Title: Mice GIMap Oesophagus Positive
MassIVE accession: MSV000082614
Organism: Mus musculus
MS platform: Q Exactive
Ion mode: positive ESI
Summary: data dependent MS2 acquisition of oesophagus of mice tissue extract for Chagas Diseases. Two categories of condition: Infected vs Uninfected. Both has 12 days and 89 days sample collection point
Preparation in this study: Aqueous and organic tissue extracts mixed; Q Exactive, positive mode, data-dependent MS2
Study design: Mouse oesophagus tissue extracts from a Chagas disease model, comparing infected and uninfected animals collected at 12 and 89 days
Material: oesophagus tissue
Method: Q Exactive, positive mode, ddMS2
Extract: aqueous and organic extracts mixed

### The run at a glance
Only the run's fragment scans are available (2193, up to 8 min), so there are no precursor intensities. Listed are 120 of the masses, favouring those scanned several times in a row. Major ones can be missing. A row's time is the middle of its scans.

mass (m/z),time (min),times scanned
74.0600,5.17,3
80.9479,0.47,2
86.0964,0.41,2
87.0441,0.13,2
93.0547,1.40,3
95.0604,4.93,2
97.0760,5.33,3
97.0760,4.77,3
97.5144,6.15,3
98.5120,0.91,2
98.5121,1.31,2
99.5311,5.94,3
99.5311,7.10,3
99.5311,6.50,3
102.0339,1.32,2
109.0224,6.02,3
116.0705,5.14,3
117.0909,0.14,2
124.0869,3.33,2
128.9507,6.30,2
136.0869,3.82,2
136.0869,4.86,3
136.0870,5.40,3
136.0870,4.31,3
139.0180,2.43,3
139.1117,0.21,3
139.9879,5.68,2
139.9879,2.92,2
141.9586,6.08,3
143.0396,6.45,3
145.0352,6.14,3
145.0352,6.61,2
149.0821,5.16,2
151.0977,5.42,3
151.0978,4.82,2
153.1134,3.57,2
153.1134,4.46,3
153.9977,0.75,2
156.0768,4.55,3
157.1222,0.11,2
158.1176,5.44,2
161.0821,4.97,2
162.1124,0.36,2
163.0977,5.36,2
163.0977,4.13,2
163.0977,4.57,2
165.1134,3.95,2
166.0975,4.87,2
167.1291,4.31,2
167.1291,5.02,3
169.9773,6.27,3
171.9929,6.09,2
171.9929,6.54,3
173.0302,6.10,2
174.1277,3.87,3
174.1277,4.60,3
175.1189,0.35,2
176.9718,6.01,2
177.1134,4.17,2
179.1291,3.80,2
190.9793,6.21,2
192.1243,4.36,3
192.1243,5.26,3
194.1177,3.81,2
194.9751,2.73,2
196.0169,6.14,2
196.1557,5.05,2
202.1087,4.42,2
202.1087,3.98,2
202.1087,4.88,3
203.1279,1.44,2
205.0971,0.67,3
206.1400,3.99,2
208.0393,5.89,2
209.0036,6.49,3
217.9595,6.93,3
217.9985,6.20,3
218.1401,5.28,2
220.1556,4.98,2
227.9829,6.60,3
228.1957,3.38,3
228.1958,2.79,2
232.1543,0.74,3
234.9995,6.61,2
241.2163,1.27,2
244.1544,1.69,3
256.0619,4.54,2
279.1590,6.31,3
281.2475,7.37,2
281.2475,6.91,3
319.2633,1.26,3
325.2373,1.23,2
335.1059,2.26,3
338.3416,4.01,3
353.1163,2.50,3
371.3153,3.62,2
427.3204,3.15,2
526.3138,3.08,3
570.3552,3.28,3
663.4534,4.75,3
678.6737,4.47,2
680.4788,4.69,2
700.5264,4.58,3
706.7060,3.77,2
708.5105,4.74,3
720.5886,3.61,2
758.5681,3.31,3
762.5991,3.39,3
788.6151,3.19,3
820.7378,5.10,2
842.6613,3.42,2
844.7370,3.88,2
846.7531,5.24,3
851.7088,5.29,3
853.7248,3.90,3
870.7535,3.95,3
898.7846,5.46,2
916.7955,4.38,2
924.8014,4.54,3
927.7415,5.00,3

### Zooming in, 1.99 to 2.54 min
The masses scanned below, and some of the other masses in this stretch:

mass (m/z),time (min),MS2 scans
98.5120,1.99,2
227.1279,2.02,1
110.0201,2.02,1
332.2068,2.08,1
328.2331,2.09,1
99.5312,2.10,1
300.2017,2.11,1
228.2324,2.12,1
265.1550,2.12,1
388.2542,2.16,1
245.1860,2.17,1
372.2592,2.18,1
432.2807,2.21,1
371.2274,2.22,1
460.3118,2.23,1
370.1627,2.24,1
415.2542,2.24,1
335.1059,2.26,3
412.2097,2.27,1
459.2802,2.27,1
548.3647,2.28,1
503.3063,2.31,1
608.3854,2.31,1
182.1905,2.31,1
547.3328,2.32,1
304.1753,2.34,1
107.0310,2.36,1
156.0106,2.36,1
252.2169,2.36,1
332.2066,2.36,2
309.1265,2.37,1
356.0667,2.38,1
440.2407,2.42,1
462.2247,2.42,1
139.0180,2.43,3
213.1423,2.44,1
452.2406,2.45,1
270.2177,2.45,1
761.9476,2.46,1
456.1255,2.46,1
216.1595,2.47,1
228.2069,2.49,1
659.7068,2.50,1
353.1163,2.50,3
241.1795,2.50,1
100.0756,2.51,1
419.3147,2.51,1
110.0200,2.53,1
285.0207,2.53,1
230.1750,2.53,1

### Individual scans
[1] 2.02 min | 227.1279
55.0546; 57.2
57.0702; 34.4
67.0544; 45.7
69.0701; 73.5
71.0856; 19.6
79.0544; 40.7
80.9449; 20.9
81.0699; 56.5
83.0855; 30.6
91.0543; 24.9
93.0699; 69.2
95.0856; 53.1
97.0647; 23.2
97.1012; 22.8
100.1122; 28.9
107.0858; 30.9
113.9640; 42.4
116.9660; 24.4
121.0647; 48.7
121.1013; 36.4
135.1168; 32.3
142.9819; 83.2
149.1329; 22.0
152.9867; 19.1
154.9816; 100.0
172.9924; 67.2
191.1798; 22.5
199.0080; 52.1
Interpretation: Tentative composition C12H19O4+. (p = 0.57).
Fragment ions: 149.1329 C11H17+ (loss of CH2O4) | 135.1168 C10H15+ (loss of C2H4O4) | 121.1013 C9H13+ | 121.0647 C8H9O+ | 107.0858 C8H11+ | 97.1012 C7H13+ | 97.0647 C6H9O+ | 95.0856 C7H11+ | 93.0699 C7H9+ | 91.0543 C7H7+ | 83.0855 C6H11+ | 81.0699 C6H9+ | 79.0544 C6H7+ | 71.0856 C5H11+ | 69.0701 C5H9+ | 67.0544 C5H7+ | 57.0702 C4H9+ | 55.0546 C4H7+

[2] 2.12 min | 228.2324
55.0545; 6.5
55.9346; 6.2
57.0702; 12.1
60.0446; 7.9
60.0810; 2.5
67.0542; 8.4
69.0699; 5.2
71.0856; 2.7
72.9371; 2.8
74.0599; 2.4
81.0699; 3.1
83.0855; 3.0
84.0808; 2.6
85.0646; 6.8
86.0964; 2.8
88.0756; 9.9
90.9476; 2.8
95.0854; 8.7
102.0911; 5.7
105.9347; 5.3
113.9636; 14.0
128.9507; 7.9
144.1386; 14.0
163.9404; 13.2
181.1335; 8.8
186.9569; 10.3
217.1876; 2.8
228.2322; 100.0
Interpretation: Tentative composition C14H30NO+. (p = 0.66).
Ranked candidates for C14H29NO [M+H]+: Tetradecanamide, CCCCCCCCCCCCCC(N)=O, p=28% | something else, p=72%
Fragment ions: 228.2322 precursor | 144.1386 C8H18NO+ (loss of C6H12) | 102.0911 C5H12NO+ | 95.0854 C7H11+ | 88.0756 C4H10NO+ | 86.0964 C5H12N+ | 85.0646 C5H9O+ | 84.0808 C5H10N+ | 83.0855 C6H11+ | 81.0699 C6H9+ | 74.0599 C3H8NO+ | 71.0856 C5H11+ | 69.0699 C5H9+ | 67.0542 C5H7+ | 60.0810 C3H10N+ | 60.0446 C2H6NO+ | 57.0702 C4H9+ | 55.0545 C4H7+

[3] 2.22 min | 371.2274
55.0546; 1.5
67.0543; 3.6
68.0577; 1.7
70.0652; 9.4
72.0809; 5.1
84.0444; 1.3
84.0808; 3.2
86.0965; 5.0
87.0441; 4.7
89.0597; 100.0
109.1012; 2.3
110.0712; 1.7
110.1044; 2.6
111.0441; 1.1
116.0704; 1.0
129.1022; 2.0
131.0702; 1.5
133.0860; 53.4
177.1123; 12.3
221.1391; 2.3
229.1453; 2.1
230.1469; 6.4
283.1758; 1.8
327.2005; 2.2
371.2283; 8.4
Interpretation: [M+H]+ of C16H34O9, probably Octaethylene glycol, OCCOCCOCCOCCOCCOCCOCCOCCO. (p = 0.89).
Ranked candidates for C16H34O9 [M+H]+: Octaethylene glycol, OCCOCCOCCOCCOCCOCCOCCOCCO, p=89% | something else, p=11%
Fragment ions: 371.2283 precursor | 177.1123 C8H17O4+ from *CCOCCOCCOCCO | 133.0860 C6H13O3+ from *CCOCCOCCO | 89.0597 C4H9O2+ from *CCOCCO | 87.0441 C4H7O2+

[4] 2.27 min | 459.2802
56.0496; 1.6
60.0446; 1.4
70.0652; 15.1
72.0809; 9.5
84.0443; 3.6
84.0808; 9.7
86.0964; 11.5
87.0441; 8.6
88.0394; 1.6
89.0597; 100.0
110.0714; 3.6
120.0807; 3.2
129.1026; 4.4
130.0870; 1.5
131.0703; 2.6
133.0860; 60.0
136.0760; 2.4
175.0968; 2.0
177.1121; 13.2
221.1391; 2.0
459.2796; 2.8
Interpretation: Low-mass fragments fit 133.0860 C6H13O3+, 89.0597 C4H9O2+, 87.0441 C4H7O2+, 86.0964 C5H12N+, 84.0808 C5H10N+, 72.0809 C4H10N+, 70.0652 C4H8N+. Possible markers: 133.0860 (polyethylene glycol unit), 89.0597 (polyethylene glycol unit), 70.0652 (proline immonium). Formula: undetermined. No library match.

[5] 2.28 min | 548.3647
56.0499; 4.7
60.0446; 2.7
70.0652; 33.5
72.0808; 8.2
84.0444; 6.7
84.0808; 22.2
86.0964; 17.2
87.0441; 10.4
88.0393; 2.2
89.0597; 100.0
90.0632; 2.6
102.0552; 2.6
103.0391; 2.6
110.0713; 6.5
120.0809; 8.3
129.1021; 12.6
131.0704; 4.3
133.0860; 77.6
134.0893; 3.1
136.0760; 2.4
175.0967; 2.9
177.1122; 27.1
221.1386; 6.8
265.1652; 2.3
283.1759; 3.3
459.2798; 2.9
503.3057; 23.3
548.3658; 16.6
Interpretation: Tentative composition C24H54NO12+. (p = 0.66).
Fragment ions: 548.3658 precursor | 503.3057 C22H47O12+ (loss of C2H7N) | 221.1386 C10H21O5+ | 177.1122 C8H17O4+ | 133.0860 C6H13O3+ | 131.0704 C6H11O3+ | 120.0809 C8H10N+ | 89.0597 C4H9O2+ | 87.0441 C4H7O2+ | 86.0964 C5H12N+ | 84.0808 C5H10N+ | 84.0444 C4H6NO+ | 72.0808 C4H10N+ | 70.0652 C4H8N+ | 56.0499 C3H6N+

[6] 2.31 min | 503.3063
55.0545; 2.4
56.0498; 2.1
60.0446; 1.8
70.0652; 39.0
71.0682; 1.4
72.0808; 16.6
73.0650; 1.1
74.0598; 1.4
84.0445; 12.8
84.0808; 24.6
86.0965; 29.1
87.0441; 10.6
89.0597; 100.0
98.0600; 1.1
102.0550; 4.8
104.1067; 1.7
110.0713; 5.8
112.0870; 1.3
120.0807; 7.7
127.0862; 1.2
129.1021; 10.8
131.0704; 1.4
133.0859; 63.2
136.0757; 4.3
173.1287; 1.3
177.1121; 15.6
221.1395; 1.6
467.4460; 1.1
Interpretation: Low-mass fragments fit 133.0859 C6H13O3+, 129.1021 C6H13N2O+, 120.0807 C8H10N+, 110.0713 C5H8N3+, 89.0597 C4H9O2+, 87.0441 C4H7O2+, 86.0965 C5H12N+, 84.0808 C5H10N+, 84.0445 C4H6NO+, 72.0808 C4H10N+, 70.0652 C4H8N+. Possible markers: 133.0859 (polyethylene glycol unit), 89.0597 (polyethylene glycol unit), 86.0965 (leucine or isoleucine immonium). Formula: undetermined. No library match.

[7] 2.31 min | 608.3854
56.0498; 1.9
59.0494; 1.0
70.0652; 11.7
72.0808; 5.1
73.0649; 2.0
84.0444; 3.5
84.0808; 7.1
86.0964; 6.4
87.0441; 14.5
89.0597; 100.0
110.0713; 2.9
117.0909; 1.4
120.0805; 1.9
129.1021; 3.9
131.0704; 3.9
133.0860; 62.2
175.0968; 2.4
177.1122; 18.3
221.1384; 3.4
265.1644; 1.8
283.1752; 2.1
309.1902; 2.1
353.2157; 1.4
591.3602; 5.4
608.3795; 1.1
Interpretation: The ion is C26H58NO14+. (p = 0.99). Likely class: Organooxygen compounds.
Fragment ions: 608.3795 precursor | 591.3602 C26H55O14+ (loss of NH3) | 177.1122 C8H17O4+ | 133.0860 C6H13O3+ | 89.0597 C4H9O2+ | 87.0441 C4H7O2+

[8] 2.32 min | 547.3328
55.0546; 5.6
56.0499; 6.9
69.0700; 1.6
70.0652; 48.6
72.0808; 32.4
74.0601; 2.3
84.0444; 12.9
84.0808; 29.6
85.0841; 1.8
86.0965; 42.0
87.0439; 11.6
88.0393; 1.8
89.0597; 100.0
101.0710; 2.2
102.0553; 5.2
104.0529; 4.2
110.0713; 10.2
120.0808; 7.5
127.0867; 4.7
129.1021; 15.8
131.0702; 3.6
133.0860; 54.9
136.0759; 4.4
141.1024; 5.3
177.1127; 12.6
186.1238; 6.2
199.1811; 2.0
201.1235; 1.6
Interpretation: Precursor ion composition C23H49F2N4O6S+; no structure assigned.
Fragment ions: 186.1238 C8H16N3O2+ | 141.1024 C7H13N2O+ | 129.1021 C6H13N2O+ | 127.0867 C6H11N2O+ | 120.0808 C8H10N+ | 110.0713 C5H8N3+ | 104.0529 C4H10NS+ | 102.0553 C4H8NO2+ | 87.0439 C4H7O2+ | 86.0965 C5H12N+ | 84.0808 C5H10N+ | 84.0444 C4H6NO+ | 72.0808 C4H10N+ | 70.0652 C4H8N+ | 56.0499 C3H6N+ | 55.0546 C4H7+

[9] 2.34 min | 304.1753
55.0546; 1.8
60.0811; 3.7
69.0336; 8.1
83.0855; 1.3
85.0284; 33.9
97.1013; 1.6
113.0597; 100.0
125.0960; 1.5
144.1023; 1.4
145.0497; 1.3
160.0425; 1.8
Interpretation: The ion is C14H26NO6+. (p = 0.96).
Fragment ions: 113.0597 C6H9O2+ | 85.0284 C4H5O2+ | 69.0336 C4H5O+

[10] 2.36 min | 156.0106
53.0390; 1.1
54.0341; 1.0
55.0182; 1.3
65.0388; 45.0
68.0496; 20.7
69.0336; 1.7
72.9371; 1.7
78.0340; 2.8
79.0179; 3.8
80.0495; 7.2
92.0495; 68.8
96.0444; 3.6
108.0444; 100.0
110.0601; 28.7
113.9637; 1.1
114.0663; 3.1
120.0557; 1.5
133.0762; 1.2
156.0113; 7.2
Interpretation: Low-mass fragments fit 108.0444 C6H6NO+, 92.0495 C6H6N+, 80.0495 C5H6N+, 68.0496 C4H6N+, 65.0388 C5H5+. Formula: undetermined. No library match.

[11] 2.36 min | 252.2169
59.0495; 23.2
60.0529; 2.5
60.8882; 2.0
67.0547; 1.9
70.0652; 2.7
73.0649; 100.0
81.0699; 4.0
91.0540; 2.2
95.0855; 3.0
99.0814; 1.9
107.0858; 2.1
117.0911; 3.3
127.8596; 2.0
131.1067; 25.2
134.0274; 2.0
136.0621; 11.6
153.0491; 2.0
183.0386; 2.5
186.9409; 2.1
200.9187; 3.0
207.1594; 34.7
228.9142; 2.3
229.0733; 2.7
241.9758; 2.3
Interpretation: Ion C12H30NO4+, likely [M+NH4]+ of C12H26O4; structure open. (p = 0.76). Likely class: Organooxygen compounds.
Ranked candidates for C12H26O4 [M+NH4]+: 2-[2-(2-ethoxypropoxy)propoxy]-1-methoxypropane, CCOC(C)COC(C)COC(C)COC, p=38% | 1-ethoxy-2-[2-(2-methoxypropoxy)propoxy]propane, CCOCC(C)OCC(C)OCC(C)OC, p=17% | something else, p=45%
Fragment ions: 207.1594 C10H23O4+ (loss of C2H7N) | 131.1067 C7H15O2+ | 81.0699 C6H9+ | 73.0649 C4H9O+ | 59.0495 C3H7O+

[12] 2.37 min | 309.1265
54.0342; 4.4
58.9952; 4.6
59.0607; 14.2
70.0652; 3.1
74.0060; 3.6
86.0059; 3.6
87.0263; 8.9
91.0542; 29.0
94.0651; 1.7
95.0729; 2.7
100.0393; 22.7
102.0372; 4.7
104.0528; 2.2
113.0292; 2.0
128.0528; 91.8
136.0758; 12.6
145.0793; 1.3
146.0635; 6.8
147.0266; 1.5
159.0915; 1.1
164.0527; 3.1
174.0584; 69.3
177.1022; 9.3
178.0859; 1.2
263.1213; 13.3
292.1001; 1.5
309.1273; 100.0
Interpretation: The ion is C15H21N2O3S+. (p = 1.00). Likely class: Carboxylic acids and derivatives.
Fragment ions: 309.1273 precursor | 263.1213 C14H19N2OS+ (loss of CH2O2) | 177.1022 C10H13N2O+ | 174.0584 C7H12NO2S+ | 146.0635 C6H12NOS+ | 136.0758 C8H10NO+ | 128.0528 C6H10NS+ | 102.0372 C4H8NS+ | 100.0393 C4H6NO2+ | 91.0542 C7H7+ | 87.0263 C4H7S+ | 59.0607 C2H7N2+ | 58.9952 C2H3S+ | 54.0342 C3H4N+

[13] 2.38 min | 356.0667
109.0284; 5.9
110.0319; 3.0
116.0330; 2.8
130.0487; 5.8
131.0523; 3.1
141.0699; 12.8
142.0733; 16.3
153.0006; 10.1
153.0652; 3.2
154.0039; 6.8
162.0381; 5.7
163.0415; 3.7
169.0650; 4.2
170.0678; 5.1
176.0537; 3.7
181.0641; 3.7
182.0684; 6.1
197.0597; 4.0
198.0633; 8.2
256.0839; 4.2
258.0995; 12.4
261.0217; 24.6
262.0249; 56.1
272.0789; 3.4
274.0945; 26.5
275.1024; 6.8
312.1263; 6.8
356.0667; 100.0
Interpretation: Reads as calcium adduct ion (CaC10H21N2O7Cl+). (p = 0.51)

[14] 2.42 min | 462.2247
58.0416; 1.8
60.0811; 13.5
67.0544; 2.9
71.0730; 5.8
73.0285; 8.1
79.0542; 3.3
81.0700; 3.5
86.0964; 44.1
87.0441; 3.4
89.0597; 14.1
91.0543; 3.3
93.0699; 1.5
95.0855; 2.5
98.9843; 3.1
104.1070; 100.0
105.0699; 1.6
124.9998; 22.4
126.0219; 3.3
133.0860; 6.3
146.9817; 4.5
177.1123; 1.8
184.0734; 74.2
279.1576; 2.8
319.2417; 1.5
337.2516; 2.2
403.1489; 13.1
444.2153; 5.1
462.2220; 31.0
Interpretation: Low-mass fragments fit 133.0860 C6H13O3+, 104.1070 C5H14NO+, 89.0597 C4H9O2+, 86.0964 C5H12N+, 73.0285 C3H5O2+, 60.0811 C3H10N+. Possible markers: 104.1070 (choline). Formula: undetermined. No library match.

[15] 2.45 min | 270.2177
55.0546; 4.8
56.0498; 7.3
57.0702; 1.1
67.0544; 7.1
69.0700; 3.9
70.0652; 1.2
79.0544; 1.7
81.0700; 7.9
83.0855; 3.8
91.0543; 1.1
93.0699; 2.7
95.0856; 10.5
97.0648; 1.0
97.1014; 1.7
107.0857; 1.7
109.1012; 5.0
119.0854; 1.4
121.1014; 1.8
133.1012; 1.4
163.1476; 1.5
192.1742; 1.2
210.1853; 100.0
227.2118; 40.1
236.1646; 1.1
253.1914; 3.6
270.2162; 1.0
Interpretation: Ion C14H28N3O2+, likely [M+H]+ of C14H27N3O2; structure open. (p = 0.87).
Fragment ions: 270.2162 precursor | 227.2118 C13H27N2O+ (loss of HNCO) | 210.1853 C13H24NO+ (loss of CH4N2O) | 109.1012 C8H13+ | 95.0856 C7H11+ | 81.0700 C6H9+ | 67.0544 C5H7+ | 56.0498 C3H6N+ | 55.0546 C4H7+

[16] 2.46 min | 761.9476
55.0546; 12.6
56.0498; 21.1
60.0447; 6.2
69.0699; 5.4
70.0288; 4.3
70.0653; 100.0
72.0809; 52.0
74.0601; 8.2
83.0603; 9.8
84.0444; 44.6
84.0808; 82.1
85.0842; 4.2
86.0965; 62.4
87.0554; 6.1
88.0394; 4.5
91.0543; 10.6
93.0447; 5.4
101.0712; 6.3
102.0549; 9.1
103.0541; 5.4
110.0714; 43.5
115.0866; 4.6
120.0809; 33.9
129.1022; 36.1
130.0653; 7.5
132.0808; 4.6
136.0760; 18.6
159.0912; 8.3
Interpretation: Low-mass fragments fit 159.0912 C10H11N2+, 136.0760 C8H10NO+, 130.0653 C9H8N+, 129.1022 C6H13N2O+, 120.0809 C8H10N+, 110.0714 C5H8N3+, 103.0541 C8H7+, 102.0549 C4H8NO2+, 101.0712 C4H9N2O+, 93.0447 C5H5N2+, 91.0543 C7H7+, 87.0554 C3H7N2O+, 86.0965 C5H12N+, 84.0808 C5H10N+, 84.0444 C4H6NO+, 83.0603 C4H7N2+, 74.0601 C3H8NO+, 72.0809 C4H10N+, 70.0653 C4H8N+, 69.0699 C5H9+, 60.0447 C2H6NO+, 56.0498 C3H6N+, 55.0546 C4H7+. Possible markers: 136.0760 (tyrosine immonium), 120.0809 (phenylalanine immonium), 110.0714 (histidine immonium). Formula: undetermined. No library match.

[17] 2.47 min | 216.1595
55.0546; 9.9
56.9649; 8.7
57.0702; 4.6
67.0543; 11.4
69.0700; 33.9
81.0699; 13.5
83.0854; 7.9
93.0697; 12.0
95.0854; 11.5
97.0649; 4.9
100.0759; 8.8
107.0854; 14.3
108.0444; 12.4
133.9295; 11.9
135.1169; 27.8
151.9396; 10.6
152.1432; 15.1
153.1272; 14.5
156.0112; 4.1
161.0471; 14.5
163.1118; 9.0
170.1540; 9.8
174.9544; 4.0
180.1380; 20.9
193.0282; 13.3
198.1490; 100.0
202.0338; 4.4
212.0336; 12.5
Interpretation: Ion C11H22NO3+, likely [M+H]+ of C11H21NO3; structure open. (p = 0.94).
Ranked candidates for C11H21NO3 [M+H]+: 11-amino-11-oxoundecanoic acid, NC(=O)CCCCCCCCCC(=O)O (in silico), p=12% | something else, p=88%
Fragment ions: 198.1490 C11H20NO2+ (loss of H2O) | 180.1380 C11H18NO+ (loss of 2 H2O) | 170.1540 C10H20NO+ (loss of CH2O2) | 163.1118 C11H15O+ (loss of 2 H2O + NH3) | 153.1272 C10H17O+ (loss of CH5NO2) | 152.1432 C10H18N+ (loss of CH2O2 + H2O) | 135.1169 C10H15+ | 108.0444 C6H6NO+ | 107.0854 C8H11+ | 100.0759 C5H10NO+ | 97.0649 C6H9O+ | 95.0854 C7H11+ | 93.0697 C7H9+ | 83.0854 C6H11+ | 81.0699 C6H9+ | 69.0700 C5H9+ | 67.0543 C5H7+ | 57.0702 C4H9+ | 55.0546 C4H7+

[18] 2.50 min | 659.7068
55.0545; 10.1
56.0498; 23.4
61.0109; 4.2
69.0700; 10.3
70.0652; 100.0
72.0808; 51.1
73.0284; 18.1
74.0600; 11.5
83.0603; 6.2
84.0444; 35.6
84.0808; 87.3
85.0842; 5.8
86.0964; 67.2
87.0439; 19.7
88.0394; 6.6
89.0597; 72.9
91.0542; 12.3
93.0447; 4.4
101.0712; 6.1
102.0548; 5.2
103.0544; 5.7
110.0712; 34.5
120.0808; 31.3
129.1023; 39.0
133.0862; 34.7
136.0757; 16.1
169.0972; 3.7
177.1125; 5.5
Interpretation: Low-mass fragments fit 136.0757 C8H10NO+, 133.0862 C6H13O3+, 129.1023 C6H13N2O+, 120.0808 C8H10N+, 110.0712 C5H8N3+, 103.0544 C8H7+, 102.0548 C4H8NO2+, 101.0712 C4H9N2O+, 91.0542 C7H7+, 89.0597 C4H9O2+, 88.0394 C3H6NO2+, 87.0439 C4H7O2+, 86.0964 C5H12N+, 84.0808 C5H10N+, 84.0444 C4H6NO+, 83.0603 C4H7N2+, 74.0600 C3H8NO+, 73.0284 C3H5O2+, 72.0808 C4H10N+, 70.0652 C4H8N+, 69.0700 C5H9+, 56.0498 C3H6N+, 55.0545 C4H7+. Possible markers: 136.0757 (tyrosine immonium), 133.0862 (polyethylene glycol unit), 120.0808 (phenylalanine immonium). Formula: undetermined. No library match.

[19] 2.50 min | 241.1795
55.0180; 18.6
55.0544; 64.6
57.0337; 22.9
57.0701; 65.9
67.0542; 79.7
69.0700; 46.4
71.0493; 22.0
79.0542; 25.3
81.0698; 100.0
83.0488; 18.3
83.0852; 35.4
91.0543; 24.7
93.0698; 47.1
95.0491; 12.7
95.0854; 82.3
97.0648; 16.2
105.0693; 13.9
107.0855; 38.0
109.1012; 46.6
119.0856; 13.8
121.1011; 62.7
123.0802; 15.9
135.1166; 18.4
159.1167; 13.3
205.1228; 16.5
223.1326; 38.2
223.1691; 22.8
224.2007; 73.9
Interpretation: The ion is C14H25O3+. (p = 1.00).
Fragment ions: 223.1691 C14H23O2+ (loss of H2O) | 159.1167 C12H15+ | 135.1166 C10H15+ | 123.0802 C8H11O+ | 121.1011 C9H13+ | 119.0856 C9H11+ | 109.1012 C8H13+ | 107.0855 C8H11+ | 105.0693 C8H9+ | 97.0648 C6H9O+ | 95.0854 C7H11+ | 95.0491 C6H7O+ | 93.0698 C7H9+ | 91.0543 C7H7+ | 83.0852 C6H11+ | 83.0488 C5H7O+ | 81.0698 C6H9+ | 79.0542 C6H7+ | 71.0493 C4H7O+ | 69.0700 C5H9+ | 67.0542 C5H7+ | 57.0701 C4H9+ | 57.0337 C3H5O+ | 55.0544 C4H7+ | 55.0180 C3H3O+

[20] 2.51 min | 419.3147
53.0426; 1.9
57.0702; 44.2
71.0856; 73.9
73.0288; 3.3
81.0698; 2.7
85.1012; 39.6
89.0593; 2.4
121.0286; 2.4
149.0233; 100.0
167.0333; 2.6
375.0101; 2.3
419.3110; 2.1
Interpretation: Ranked ion formulas (unconfirmed): C26H43O4+ 0.68. Assuming C26H43O4+: fragment formulas: 149.0233 C8H5O3+, 85.1012 C6H13+, 71.0856 C5H11+, 57.0702 C4H9+. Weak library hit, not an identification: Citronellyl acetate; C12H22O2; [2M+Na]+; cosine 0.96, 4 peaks. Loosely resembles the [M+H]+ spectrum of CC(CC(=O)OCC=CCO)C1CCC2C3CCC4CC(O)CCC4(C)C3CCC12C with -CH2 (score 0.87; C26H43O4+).

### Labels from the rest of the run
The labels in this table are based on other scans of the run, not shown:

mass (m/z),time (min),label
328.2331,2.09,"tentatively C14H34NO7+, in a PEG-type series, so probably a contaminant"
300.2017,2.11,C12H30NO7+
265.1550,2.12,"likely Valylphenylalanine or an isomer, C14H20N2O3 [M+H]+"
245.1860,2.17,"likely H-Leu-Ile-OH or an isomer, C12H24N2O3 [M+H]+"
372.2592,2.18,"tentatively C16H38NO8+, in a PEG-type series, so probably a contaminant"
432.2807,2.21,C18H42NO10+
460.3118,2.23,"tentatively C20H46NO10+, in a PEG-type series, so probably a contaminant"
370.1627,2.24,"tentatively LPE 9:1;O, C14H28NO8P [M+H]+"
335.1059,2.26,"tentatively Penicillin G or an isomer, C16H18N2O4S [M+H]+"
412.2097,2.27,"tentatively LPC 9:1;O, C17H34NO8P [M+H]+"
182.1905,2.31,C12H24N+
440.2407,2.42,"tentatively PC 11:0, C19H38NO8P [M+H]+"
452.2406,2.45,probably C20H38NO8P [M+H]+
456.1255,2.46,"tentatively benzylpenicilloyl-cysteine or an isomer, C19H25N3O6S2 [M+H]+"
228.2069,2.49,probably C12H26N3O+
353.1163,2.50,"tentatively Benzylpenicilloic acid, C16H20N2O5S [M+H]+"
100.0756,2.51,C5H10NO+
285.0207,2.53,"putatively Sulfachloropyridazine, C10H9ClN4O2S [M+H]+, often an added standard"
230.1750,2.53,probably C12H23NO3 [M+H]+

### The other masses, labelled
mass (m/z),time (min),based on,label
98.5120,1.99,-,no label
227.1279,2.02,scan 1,tentatively C12H19O4+
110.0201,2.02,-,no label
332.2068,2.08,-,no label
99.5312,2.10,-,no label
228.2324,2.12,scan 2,tentatively C14H30NO+
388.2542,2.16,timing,"probably [M+NH4]+ of the molecule that gives 371.2274 (likely Octaethylene glycol), usually a lab contaminant"
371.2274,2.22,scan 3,"likely Octaethylene glycol, C16H34O9 [M+H]+, usually a lab contaminant"
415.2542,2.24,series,"probably an ethoxylated polymer, in a series with steps of C2H4O"
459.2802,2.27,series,"probably an ethoxylated polymer, in a series with steps of C2H4O"
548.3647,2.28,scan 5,"tentatively C24H54NO12+, in a PEG-type series, so probably a contaminant"
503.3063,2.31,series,"probably an ethoxylated polymer, in a series with steps of C2H4O"
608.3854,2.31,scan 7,C26H58NO14+
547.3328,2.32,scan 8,C23H49F2N4O6S+
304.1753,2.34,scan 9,C14H26NO6+
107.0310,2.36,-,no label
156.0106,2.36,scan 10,no label
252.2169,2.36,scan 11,probably C12H26O4 [M+NH4]+
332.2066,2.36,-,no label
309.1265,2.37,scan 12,C15H21N2O3S+
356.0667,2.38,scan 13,probably a calcium adduct ion
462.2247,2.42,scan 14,no label
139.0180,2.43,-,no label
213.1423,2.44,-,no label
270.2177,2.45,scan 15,probably C14H27N3O2 [M+H]+
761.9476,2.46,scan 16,no label
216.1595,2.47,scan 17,probably C11H21NO3 [M+H]+
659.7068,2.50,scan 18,no label
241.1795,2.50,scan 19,C14H25O3+
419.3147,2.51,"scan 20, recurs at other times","no label (perhaps background, or a peak's tail)"
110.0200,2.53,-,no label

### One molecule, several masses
- At 2.22 min, 2 masses probably come from one molecule, likely Octaethylene glycol (C16H34O9), usually a lab contaminant: 371.2274 [M+H]+ and 388.2542 [M+NH4]+.